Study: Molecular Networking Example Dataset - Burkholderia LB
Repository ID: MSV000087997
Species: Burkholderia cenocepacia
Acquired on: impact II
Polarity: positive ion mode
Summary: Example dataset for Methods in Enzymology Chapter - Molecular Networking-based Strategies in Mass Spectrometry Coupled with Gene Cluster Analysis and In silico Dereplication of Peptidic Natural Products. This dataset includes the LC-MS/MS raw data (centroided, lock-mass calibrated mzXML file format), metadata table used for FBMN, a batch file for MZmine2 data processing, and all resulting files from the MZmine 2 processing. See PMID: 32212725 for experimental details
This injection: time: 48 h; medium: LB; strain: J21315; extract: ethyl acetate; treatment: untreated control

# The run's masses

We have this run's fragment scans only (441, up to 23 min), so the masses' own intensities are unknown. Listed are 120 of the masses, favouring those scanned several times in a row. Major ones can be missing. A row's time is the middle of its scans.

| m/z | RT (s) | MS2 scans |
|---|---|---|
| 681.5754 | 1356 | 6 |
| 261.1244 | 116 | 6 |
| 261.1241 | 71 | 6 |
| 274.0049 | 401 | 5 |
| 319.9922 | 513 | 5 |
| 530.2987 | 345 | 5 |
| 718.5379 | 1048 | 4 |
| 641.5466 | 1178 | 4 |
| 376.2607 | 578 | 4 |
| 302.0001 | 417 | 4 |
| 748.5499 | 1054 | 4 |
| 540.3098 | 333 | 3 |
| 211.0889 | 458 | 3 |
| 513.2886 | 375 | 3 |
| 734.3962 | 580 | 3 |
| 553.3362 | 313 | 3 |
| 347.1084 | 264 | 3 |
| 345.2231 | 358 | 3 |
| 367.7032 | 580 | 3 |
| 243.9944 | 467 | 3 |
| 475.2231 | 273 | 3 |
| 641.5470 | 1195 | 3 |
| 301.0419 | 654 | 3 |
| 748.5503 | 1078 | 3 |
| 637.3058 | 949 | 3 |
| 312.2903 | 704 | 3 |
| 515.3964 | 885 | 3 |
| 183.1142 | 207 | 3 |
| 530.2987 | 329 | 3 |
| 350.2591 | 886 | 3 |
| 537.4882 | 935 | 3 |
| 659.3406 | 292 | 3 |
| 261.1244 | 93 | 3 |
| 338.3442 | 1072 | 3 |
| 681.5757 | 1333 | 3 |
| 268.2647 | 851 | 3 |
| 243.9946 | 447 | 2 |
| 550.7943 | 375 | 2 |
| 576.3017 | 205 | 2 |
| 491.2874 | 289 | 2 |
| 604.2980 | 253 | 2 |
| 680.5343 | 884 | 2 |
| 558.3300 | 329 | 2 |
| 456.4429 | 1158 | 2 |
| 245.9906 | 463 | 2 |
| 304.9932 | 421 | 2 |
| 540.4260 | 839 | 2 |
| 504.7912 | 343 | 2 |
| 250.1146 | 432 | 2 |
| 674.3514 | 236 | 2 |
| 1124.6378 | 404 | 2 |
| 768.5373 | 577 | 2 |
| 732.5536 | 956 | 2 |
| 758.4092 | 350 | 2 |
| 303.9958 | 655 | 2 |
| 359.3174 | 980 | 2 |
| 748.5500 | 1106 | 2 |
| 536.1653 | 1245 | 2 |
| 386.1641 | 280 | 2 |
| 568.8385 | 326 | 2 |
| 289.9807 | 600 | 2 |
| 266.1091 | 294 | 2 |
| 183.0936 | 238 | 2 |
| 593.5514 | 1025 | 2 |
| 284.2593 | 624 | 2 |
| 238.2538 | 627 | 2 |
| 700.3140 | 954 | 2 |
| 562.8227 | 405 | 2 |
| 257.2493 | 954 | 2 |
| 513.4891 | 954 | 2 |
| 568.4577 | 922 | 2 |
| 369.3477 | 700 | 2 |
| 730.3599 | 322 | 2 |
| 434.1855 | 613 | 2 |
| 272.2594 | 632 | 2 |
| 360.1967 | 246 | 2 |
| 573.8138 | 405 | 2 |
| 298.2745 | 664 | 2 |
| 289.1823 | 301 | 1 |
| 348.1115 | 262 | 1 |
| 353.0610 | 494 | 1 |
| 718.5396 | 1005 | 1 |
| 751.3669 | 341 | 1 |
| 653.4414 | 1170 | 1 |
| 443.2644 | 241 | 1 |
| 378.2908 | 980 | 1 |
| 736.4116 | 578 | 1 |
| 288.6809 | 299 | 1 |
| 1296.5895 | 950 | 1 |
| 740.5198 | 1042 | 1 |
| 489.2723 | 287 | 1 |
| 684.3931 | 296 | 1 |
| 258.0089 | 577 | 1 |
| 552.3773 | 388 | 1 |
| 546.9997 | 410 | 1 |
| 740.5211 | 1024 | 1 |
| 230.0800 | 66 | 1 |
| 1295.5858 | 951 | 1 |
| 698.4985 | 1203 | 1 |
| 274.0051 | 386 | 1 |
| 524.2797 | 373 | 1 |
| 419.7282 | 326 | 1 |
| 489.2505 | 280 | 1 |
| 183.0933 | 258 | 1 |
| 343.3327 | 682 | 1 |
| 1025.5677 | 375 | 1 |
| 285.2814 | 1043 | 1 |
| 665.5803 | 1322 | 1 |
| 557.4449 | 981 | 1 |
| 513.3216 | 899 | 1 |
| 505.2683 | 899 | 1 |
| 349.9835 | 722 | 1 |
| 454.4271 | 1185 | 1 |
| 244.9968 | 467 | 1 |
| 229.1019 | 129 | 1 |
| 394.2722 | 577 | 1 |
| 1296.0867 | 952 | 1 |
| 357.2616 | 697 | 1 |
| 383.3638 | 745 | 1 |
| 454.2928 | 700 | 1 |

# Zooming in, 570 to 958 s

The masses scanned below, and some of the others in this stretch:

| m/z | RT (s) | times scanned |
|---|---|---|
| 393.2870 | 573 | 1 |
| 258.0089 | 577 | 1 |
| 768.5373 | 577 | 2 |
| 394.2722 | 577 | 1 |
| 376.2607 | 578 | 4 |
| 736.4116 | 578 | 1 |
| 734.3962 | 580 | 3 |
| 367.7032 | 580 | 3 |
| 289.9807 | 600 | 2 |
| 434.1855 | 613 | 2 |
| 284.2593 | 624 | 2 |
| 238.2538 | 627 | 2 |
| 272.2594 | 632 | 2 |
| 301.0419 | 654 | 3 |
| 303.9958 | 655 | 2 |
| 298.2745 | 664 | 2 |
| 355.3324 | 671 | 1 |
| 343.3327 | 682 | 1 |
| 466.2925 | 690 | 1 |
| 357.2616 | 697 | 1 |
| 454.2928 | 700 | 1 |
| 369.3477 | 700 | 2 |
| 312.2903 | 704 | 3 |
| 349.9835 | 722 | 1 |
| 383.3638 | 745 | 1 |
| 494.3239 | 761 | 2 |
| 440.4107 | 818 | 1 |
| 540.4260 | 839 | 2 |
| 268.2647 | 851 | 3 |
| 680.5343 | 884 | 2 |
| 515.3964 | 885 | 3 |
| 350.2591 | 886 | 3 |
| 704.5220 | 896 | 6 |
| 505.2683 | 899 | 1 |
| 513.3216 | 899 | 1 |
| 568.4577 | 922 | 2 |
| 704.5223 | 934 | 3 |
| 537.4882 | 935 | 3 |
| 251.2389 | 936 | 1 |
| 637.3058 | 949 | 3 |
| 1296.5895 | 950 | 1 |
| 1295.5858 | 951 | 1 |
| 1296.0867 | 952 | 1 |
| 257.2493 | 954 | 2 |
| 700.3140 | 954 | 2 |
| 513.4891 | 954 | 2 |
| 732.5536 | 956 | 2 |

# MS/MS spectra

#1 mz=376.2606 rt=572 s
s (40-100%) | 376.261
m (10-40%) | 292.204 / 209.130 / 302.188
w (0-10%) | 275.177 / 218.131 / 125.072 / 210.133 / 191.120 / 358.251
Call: Ion formula C21H34N3O3+; adduct and structure open.
Annotated peaks: 125.072 C6H9N2O+; 209.130 C11H17N2O2+; 275.177 C16H23N2O2+; 302.188 C17H24N3O2+ (loss of C4H10O); 376.261 precursor

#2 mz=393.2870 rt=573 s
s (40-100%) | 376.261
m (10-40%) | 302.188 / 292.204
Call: Tentatively CC(C)(C)C(=O)Nc1cc(NC(=O)C(C)(C)C)cc(NC(=O)C(C)(C)C)c1 (C21H33N3O3, [M+NH4]+).
Candidates for C21H33N3O3 [M+NH4]+, with the chance of each: CC(C)(C)C(=O)Nc1cc(NC(=O)C(C)(C)C)cc(NC(=O)C(C)(C)C)c1: 0.65; other: 0.35
Annotated peaks: 292.204 C16H26N3O2+; 376.261 C21H34N3O3+ (loss of NH3)

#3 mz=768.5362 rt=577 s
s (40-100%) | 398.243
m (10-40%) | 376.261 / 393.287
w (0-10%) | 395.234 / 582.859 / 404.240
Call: Comes out with scan 2, and together they fit one molecule, C21H33N3O3, as [M+NH4]+ there and [2M+NH4]+ here. So this ion is probably C42H70N7O6+.

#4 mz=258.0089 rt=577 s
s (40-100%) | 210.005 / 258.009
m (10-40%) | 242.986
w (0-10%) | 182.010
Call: Ion formula probably C10H12NOS3+.

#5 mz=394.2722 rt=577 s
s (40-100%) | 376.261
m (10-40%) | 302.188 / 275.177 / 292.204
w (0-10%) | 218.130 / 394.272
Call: Likely formula C21H35N3O4 ([M+H]+, ion C21H36N3O4+).
Candidates for C21H35N3O4 [M+H]+, with the chance of each: CC(C)(C)C(=O)NCC1OC(Cc2cc(CN3CCCCC3)on2)CCC1O (in silico): 0.10; other: 0.90
Annotated peaks: 275.177 C16H23N2O2+; 292.204 C16H26N3O2+; 376.261 C21H34N3O3+ (loss of H2O); 394.272 precursor

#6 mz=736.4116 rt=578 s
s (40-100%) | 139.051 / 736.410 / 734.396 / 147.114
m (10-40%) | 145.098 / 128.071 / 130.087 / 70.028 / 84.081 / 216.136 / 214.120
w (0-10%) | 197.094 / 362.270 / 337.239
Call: By mass alone: 84.081 C5H10N+, 70.028 C3H4NO+.

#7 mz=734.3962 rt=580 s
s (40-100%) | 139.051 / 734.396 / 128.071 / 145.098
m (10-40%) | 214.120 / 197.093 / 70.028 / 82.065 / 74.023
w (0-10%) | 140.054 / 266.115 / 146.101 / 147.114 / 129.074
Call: By mass alone: 74.023 C2H4NO2+, 70.028 C3H4NO+.

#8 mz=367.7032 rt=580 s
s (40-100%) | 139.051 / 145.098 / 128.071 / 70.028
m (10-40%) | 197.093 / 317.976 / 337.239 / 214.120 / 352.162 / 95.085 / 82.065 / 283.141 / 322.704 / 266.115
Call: By mass alone: 70.028 C3H4NO+.

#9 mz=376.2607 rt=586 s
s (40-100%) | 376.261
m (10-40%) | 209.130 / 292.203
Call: This mass peaks at the same time as that of scan 2, and the two masses fit one molecule, C21H33N3O3, as [M+NH4]+ there and [M+H]+ here. Tentatively CC(C)(C)C(=O)Nc1cc(NC(=O)C(C)(C)C)cc(NC(=O)C(C)(C)C)c1 (C21H33N3O3, [M+H]+).
Candidates for C21H33N3O3 [M+H]+, with the chance of each: CC(C)(C)C(=O)Nc1cc(NC(=O)C(C)(C)C)cc(NC(=O)C(C)(C)C)c1: 0.53; N-[3,5-bis(3-methylbutanoylamino)phenyl]-3-methylbutanamide, CC(C)CC(=O)Nc1cc(NC(=O)CC(C)C)cc(NC(=O)CC(C)C)c1: 0.12; other: 0.35
Annotated peaks: 209.130 C11H17N2O2+; 376.261 precursor

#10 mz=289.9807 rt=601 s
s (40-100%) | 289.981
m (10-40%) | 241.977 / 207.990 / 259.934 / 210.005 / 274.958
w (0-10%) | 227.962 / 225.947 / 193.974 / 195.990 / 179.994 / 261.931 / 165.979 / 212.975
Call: Likely inorganic or metal-containing ion.

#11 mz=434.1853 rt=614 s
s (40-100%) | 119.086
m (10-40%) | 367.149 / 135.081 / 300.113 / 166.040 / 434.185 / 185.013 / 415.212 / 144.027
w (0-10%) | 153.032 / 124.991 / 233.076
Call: By mass alone: 119.086 C9H11+.

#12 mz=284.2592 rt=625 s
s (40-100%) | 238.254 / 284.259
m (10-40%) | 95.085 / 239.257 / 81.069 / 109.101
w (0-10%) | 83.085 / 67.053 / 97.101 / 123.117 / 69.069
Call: Likely formula C17H33NO2 ([M+H]+, ion C17H34NO2+).
Candidates for C17H33NO2 [M+H]+, with the chance of each: CCCCCCCCCCCC1CCCC(C(=O)O)N1 (in silico): 0.09; CCCCCCC=CCCCCCCCC(N)C(=O)O (in silico): 0.08; 5-dodecylpyrrolidine-2-carboxylic acid, CCCCCCCCCCCCC1CCC(C(=O)O)N1: 0.08; other: 0.75
Annotated peaks: 67.053 C5H7+; 81.069 C6H9+; 83.085 C6H11+; 95.085 C7H11+; 109.101 C8H13+; 238.254 C16H32N+ (loss of CH2O2); 284.259 precursor

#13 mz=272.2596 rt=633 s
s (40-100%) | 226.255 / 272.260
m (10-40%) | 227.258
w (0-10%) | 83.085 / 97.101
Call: [M+H]+ of C16H33NO2; a weak lead is 2-aminohexadecanoic acid, CCCCCCCCCCCCCCC(N)C(=O)O or something close to it. Class: Carboxylic acids and derivatives.
Annotated peaks: 83.085 C6H11+; 226.255 C15H32N+ (loss of CH2O2); 272.260 precursor

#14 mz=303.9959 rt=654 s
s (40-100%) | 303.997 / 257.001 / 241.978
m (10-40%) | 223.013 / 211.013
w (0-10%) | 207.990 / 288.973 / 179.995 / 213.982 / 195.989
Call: Formula candidates: C10H11ClN3O2S2+, score 0.22.

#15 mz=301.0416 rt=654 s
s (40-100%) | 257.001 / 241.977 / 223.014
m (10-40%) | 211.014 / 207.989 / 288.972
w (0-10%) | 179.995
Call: Probably not a sample metabolite as such: iron adduct ion, FeC8H21O6S+.

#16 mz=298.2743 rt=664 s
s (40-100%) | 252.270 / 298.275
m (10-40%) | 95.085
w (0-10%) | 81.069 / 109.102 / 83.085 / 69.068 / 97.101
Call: Likely formula C18H35NO2 ([M+H]+, ion C18H36NO2+).
Candidates for C18H35NO2 [M+H]+, with the chance of each: 2-aminooctadec-9-enoic acid, CCCCCCCCC=CCCCCCCC(N)C(=O)O: 0.41; 6-dodecylpiperidine-2-carboxylic acid, CCCCCCCCCCCCC1CCCC(C(=O)O)N1: 0.06; other: 0.53
Annotated peaks: 81.069 C6H9+; 83.085 C6H11+; 95.085 C7H11+; 109.102 C8H13+; 252.270 C17H34N+ (loss of CH2O2); 298.275 precursor

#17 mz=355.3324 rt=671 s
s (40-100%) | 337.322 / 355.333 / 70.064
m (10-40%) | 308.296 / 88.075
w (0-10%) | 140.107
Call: Likely formula C21H42N2O2 ([M+H]+, ion C21H43N2O2+).
Annotated peaks: 70.064 C4H8N+; 88.075 C4H10NO+; 140.107 C8H14NO+; 308.296 C20H38NO+ (loss of CH5NO); 337.322 C21H41N2O+ (loss of H2O); 355.333 precursor

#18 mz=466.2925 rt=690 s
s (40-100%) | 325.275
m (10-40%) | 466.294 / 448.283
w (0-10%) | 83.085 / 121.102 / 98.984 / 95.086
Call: Lipid: LPE 17:1 (C22H44NO7P, [M+H]+).
Annotated peaks: 83.085 C6H11+; 95.086 C7H11+; 98.984 H4O4P+; 121.102 C9H13+; 325.275 C20H37O3+; 448.283 C22H43NO6P+ (loss of H2O); 466.294 precursor

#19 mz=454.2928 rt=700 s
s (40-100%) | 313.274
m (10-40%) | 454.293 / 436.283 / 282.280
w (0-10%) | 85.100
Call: Tentatively the lipid LPE 16:0 (C21H44NO7P, [M+H]+).
Annotated peaks: 85.100 C6H13+; 282.280 C18H36NO+; 313.274 C19H37O3+; 436.283 C21H43NO6P+ (loss of H2O); 454.293 precursor

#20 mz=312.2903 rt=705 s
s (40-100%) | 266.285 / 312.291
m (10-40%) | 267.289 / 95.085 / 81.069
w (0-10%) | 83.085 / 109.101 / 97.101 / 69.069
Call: Likely formula C19H37NO2 ([M+H]+, ion C19H38NO2+). Class: Carboxylic acids and derivatives.
Annotated peaks: 81.069 C6H9+; 83.085 C6H11+; 95.085 C7H11+; 97.101 C7H13+; 109.101 C8H13+; 266.285 C18H36N+ (loss of CH2O2); 312.291 precursor

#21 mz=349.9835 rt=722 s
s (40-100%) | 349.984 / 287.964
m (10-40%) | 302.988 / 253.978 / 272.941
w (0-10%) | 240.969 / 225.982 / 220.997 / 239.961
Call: Likely inorganic or metal-containing ion.

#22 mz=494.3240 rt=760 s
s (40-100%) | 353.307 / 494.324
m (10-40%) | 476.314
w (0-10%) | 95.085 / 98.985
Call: Tentatively the lipid LPE 19:1 (C24H48NO7P, [M+H]+).
Annotated peaks: 95.085 C7H11+; 98.985 H4O4P+; 353.307 C22H41O3+; 476.314 C24H47NO6P+ (loss of H2O); 494.324 precursor

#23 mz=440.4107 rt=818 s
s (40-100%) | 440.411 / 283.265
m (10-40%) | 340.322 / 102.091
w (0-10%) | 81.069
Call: Ion formula probably C27H54NO3+. This scan alone may not settle the call.
Annotated peaks: 81.069 C6H9+; 102.091 C5H12NO+; 283.265 C18H35O2+; 340.322 C21H42NO2+; 440.411 precursor

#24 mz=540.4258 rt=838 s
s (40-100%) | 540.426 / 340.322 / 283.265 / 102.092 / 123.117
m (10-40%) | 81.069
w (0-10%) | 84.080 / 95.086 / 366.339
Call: Likely formula C31H57NO6 ([M+H]+, ion C31H58NO6+).
Candidates for C31H57NO6 [M+H]+, with the chance of each: CCCCCCCCCCCCCCCC(=O)OCCN1C(C)(C)CC(OC(=O)CCC(=O)O)CC1(C)C (in silico): 0.23; other: 0.77
Annotated peaks: 81.069 C6H9+; 84.080 C5H10N+; 95.086 C7H11+; 102.092 C5H12NO+; 123.117 C9H15+; 283.265 C18H35O2+; 340.322 C21H42NO2+; 366.339 C23H44NO2+; 540.426 precursor

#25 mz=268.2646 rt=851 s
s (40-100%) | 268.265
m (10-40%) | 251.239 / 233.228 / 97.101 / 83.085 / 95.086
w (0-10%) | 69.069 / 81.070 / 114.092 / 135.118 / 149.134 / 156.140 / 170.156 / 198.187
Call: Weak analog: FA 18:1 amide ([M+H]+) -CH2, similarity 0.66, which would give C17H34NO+. Formula candidates: C17H34NO+, score 0.74. Assuming C17H34NO+: assigned product ions: 251.239 C17H31O+, 233.228 C17H29+, 156.140 C9H18NO+, 135.118 C10H15+, 114.092 C6H12NO+, 97.101 C7H13+, 95.086 C7H11+, 83.085 C6H11+, 81.070 C6H9+, 69.069 C5H9+. Losses from the precursor: NH3 to 251.239, H2O + NH3 to 233.228.

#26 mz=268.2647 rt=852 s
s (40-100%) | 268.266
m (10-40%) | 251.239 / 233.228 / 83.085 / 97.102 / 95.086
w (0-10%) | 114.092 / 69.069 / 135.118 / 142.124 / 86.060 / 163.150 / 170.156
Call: Losses from the precursor: NH3 to 251.239, H2O + NH3 to 233.228. By mass alone: 97.102 C7H13+, 95.086 C7H11+, 86.060 C4H8NO+, 83.085 C6H11+, 69.069 C5H9+.

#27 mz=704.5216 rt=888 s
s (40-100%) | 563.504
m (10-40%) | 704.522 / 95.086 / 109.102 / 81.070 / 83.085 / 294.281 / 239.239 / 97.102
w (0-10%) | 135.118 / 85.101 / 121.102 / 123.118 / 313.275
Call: [M+H]+ of PE 33:1, C38H74NO8P (rule-based lipid annotation).
Annotated peaks: 81.070 C6H9+; 83.085 C6H11+; 85.101 C6H13+; 95.086 C7H11+; 97.102 C7H13+; 109.102 C8H13+; 121.102 C9H13+; 123.118 C9H15+; 135.118 C10H15+; 294.281 C19H36NO+; 563.504 C36H67O4+; 704.522 precursor

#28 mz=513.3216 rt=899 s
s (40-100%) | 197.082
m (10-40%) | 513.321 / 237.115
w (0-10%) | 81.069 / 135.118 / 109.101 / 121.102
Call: Formula candidates: C28H49O6S+, score 0.08. By mass alone: 135.118 C10H15+, 109.101 C8H13+.

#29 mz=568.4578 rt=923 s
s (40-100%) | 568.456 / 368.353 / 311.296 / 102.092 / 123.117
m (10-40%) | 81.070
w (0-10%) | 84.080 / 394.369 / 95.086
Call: Likely formula C33H61NO6 ([M+H]+, ion C33H62NO6+).
Candidates for C33H61NO6 [M+H]+, with the chance of each: CCCCCCCCCCCCCCCCCC(=O)OCCN1C(C)(C)CC(OC(=O)CCC(=O)O)CC1(C)C (in silico): 0.22; other: 0.78
Annotated peaks: 81.070 C6H9+; 84.080 C5H10N+; 102.092 C5H12NO+; 123.117 C9H15+; 311.296 C20H39O2+; 368.353 C23H46NO2+; 394.369 C25H48NO2+; 568.456 precursor

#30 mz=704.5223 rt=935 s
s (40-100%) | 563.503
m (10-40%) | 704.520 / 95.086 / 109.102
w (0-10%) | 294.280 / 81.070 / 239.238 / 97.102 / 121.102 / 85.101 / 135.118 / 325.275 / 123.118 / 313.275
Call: Level 3: PE 33:1 | C38H74NO8P | [M+H]+.
Annotated peaks: 81.070 C6H9+; 85.101 C6H13+; 95.086 C7H11+; 97.102 C7H13+; 109.102 C8H13+; 121.102 C9H13+; 123.118 C9H15+; 135.118 C10H15+; 239.238 C16H31O+; 294.280 C19H36NO+; 563.503 C36H67O4+; 704.520 precursor

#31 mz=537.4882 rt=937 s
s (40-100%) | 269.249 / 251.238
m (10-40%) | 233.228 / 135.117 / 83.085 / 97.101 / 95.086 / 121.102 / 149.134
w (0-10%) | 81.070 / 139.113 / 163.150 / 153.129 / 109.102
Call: Ion formula probably C34H65O4+.
Annotated peaks: 81.070 C6H9+; 83.085 C6H11+; 95.086 C7H11+; 97.101 C7H13+; 109.102 C8H13+; 121.102 C9H13+; 135.117 C10H15+; 139.113 C9H15O+; 149.134 C11H17+; 153.129 C10H17O+; 233.228 C17H29+; 251.238 C17H31O+; 269.249 C17H33O2+

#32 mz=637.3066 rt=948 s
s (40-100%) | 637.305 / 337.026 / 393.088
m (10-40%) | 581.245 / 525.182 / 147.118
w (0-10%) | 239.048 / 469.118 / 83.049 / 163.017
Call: Tentatively CC(C)(C)c1ccc(OP2(=O)OCC3(CO2)COP(=O)(Oc2ccc(C(C)(C)C)cc2C(C)(C)C)OC3)c(C(C)(C)C)c1 (C33H50O8P2, [M+H]+). Class: Organic phosphoric acids and derivatives.
Candidates for C33H50O8P2 [M+H]+, with the chance of each: CC(C)(C)c1ccc(OP2(=O)OCC3(CO2)COP(=O)(Oc2ccc(C(C)(C)C)cc2C(C)(C)C)OC3)c(C(C)(C)C)c1: 0.65; other: 0.35
Annotated peaks: 83.049 C5H7O+; 393.088 C15H23O8P2+; 469.118 C21H27O8P2+; 525.182 C25H35O8P2+; 581.245 C29H43O8P2+ (loss of C4H8); 637.305 precursor

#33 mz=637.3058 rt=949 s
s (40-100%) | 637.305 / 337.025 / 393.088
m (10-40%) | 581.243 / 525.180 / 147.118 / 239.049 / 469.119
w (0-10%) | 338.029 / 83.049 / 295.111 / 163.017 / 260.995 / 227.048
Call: Tentatively CC(C)(C)c1ccc(OP2(=O)OCC3(CO2)COP(=O)(Oc2ccc(C(C)(C)C)cc2C(C)(C)C)OC3)c(C(C)(C)C)c1 (C33H50O8P2, [M+H]+).
Candidates for C33H50O8P2 [M+H]+, with the chance of each: CC(C)(C)c1ccc(OP2(=O)OCC3(CO2)COP(=O)(Oc2ccc(C(C)(C)C)cc2C(C)(C)C)OC3)c(C(C)(C)C)c1: 0.63; other: 0.37
Annotated peaks: 83.049 C5H7O+; 147.118 C11H15+; 393.088 C15H23O8P2+; 469.119 C21H27O8P2+; 525.180 C25H35O8P2+; 581.243 C29H43O8P2+ (loss of C4H8); 637.305 precursor

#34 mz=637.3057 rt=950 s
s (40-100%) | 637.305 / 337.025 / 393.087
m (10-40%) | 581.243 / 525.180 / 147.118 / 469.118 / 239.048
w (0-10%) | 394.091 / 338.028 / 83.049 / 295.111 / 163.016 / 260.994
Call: Ion formula probably C33H51O8P2+.
Candidates for C33H50O8P2 [M+H]+, with the chance of each: CC(C)(C)c1ccc(OP2(=O)OCC3(CO2)COP(=O)(Oc2ccc(C(C)(C)C)cc2C(C)(C)C)OC3)c(C(C)(C)C)c1: 0.47; other: 0.53
Annotated peaks: 83.049 C5H7O+; 147.118 C11H15+; 393.087 C15H23O8P2+; 469.118 C21H27O8P2+; 525.180 C25H35O8P2+; 581.243 C29H43O8P2+ (loss of C4H8); 637.305 precursor

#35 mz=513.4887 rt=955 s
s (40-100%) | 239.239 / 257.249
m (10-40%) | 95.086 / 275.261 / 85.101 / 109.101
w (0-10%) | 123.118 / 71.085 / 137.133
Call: Ion formula C32H65O4+; adduct and structure open.
Annotated peaks: 71.085 C5H11+; 85.101 C6H13+; 95.086 C7H11+; 109.101 C8H13+; 123.118 C9H15+; 137.133 C10H17+; 239.239 C16H31O+; 257.249 C16H33O2+

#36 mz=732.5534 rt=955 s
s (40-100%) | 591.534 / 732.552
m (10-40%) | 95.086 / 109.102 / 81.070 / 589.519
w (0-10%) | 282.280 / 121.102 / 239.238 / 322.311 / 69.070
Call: Lipid: PE 35:1 (C40H78NO8P, [M+H]+).
Annotated peaks: 69.070 C5H9+; 81.070 C6H9+; 95.086 C7H11+; 109.102 C8H13+; 121.102 C9H13+; 239.238 C16H31O+; 282.280 C18H36NO+; 322.311 C21H40NO+; 589.519 C38H69O4+; 591.534 C38H71O4+; 732.552 precursor

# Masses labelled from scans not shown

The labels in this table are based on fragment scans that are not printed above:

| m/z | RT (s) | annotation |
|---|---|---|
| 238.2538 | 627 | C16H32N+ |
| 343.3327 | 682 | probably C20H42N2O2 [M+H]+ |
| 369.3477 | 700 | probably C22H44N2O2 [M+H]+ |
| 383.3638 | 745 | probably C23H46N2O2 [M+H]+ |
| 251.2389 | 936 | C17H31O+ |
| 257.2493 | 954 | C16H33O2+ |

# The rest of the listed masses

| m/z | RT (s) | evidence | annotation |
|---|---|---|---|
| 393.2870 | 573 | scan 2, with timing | probably [M+NH4]+ of the molecule that gives 376.2607 (C21H33N3O3), usually a lab contaminant |
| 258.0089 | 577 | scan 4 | tentatively C10H12NOS3+ |
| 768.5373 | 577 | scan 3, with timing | probably [2M+NH4]+ of the molecule that gives 376.2607 (C21H33N3O3), usually a lab contaminant |
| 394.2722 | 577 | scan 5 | probably C21H35N3O4 [M+H]+ |
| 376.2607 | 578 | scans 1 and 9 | tentatively CC(C)(C)C(=O)Nc1cc(NC(=O)C(C)(C)C)cc(NC(=O)C(C)(C)C)c1, C21H33N3O3 [M+H]+, usually a lab contaminant |
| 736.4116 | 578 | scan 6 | no label |
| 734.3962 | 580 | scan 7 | no label |
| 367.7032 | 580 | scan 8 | no label |
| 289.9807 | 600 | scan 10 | probably an inorganic or metal-containing ion |
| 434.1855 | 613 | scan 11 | no label |
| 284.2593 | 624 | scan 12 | probably C17H33NO2 [M+H]+ |
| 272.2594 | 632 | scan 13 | tentatively 2-aminohexadecanoic acid or an isomer, C16H33NO2 [M+H]+ |
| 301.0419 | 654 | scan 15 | probably an iron adduct ion |
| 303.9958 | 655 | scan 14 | no label |
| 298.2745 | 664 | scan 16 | probably C18H35NO2 [M+H]+ |
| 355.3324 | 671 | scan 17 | probably C21H42N2O2 [M+H]+ |
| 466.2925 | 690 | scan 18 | LPE 17:1, C22H44NO7P [M+H]+ |
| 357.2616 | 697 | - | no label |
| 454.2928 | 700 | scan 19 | tentatively LPE 16:0, C21H44NO7P [M+H]+ |
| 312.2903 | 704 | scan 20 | probably C19H37NO2 [M+H]+ |
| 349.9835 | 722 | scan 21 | probably an inorganic or metal-containing ion |
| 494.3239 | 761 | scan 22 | tentatively LPE 19:1, C24H48NO7P [M+H]+ |
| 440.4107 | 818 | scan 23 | tentatively C27H54NO3+ |
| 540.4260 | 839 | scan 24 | probably C31H57NO6 [M+H]+ |
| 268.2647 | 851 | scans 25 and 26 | no label |
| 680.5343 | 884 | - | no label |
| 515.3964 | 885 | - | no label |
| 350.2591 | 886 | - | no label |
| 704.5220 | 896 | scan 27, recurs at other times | PE 33:1, C38H74NO8P [M+H]+ (perhaps background, or a peak's tail) |
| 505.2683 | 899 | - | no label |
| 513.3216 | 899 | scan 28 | no label |
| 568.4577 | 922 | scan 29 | probably C33H61NO6 [M+H]+ |
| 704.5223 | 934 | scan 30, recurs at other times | PE 33:1, C38H74NO8P [M+H]+ (perhaps background, or a peak's tail) |
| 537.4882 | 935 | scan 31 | tentatively C34H65O4+ |
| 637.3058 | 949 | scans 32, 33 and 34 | tentatively CC(C)(C)c1ccc(OP2(=O)OCC3(CO2)COP(=O)(Oc2ccc(C(C)(C)C)cc2C(C)(C)C)OC3)c(C(C)(C)C)c1, C33H50O8P2 [M+H]+, usually a lab contaminant |
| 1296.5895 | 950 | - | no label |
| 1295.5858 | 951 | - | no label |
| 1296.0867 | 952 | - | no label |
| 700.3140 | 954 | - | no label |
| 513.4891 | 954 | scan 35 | C32H65O4+ |
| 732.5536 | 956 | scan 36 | PE 35:1, C40H78NO8P [M+H]+ |

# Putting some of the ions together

- At 578 s, 3 masses probably come from one molecule, tentatively CC(C)(C)C(=O)Nc1cc(NC(=O)C(C)(C)C)cc(NC(=O)C(C)(C)C)c1 (C21H33N3O3), usually a lab contaminant: 376.2607 [M+H]+, 393.2870 [M+NH4]+ and 768.5373 [2M+NH4]+.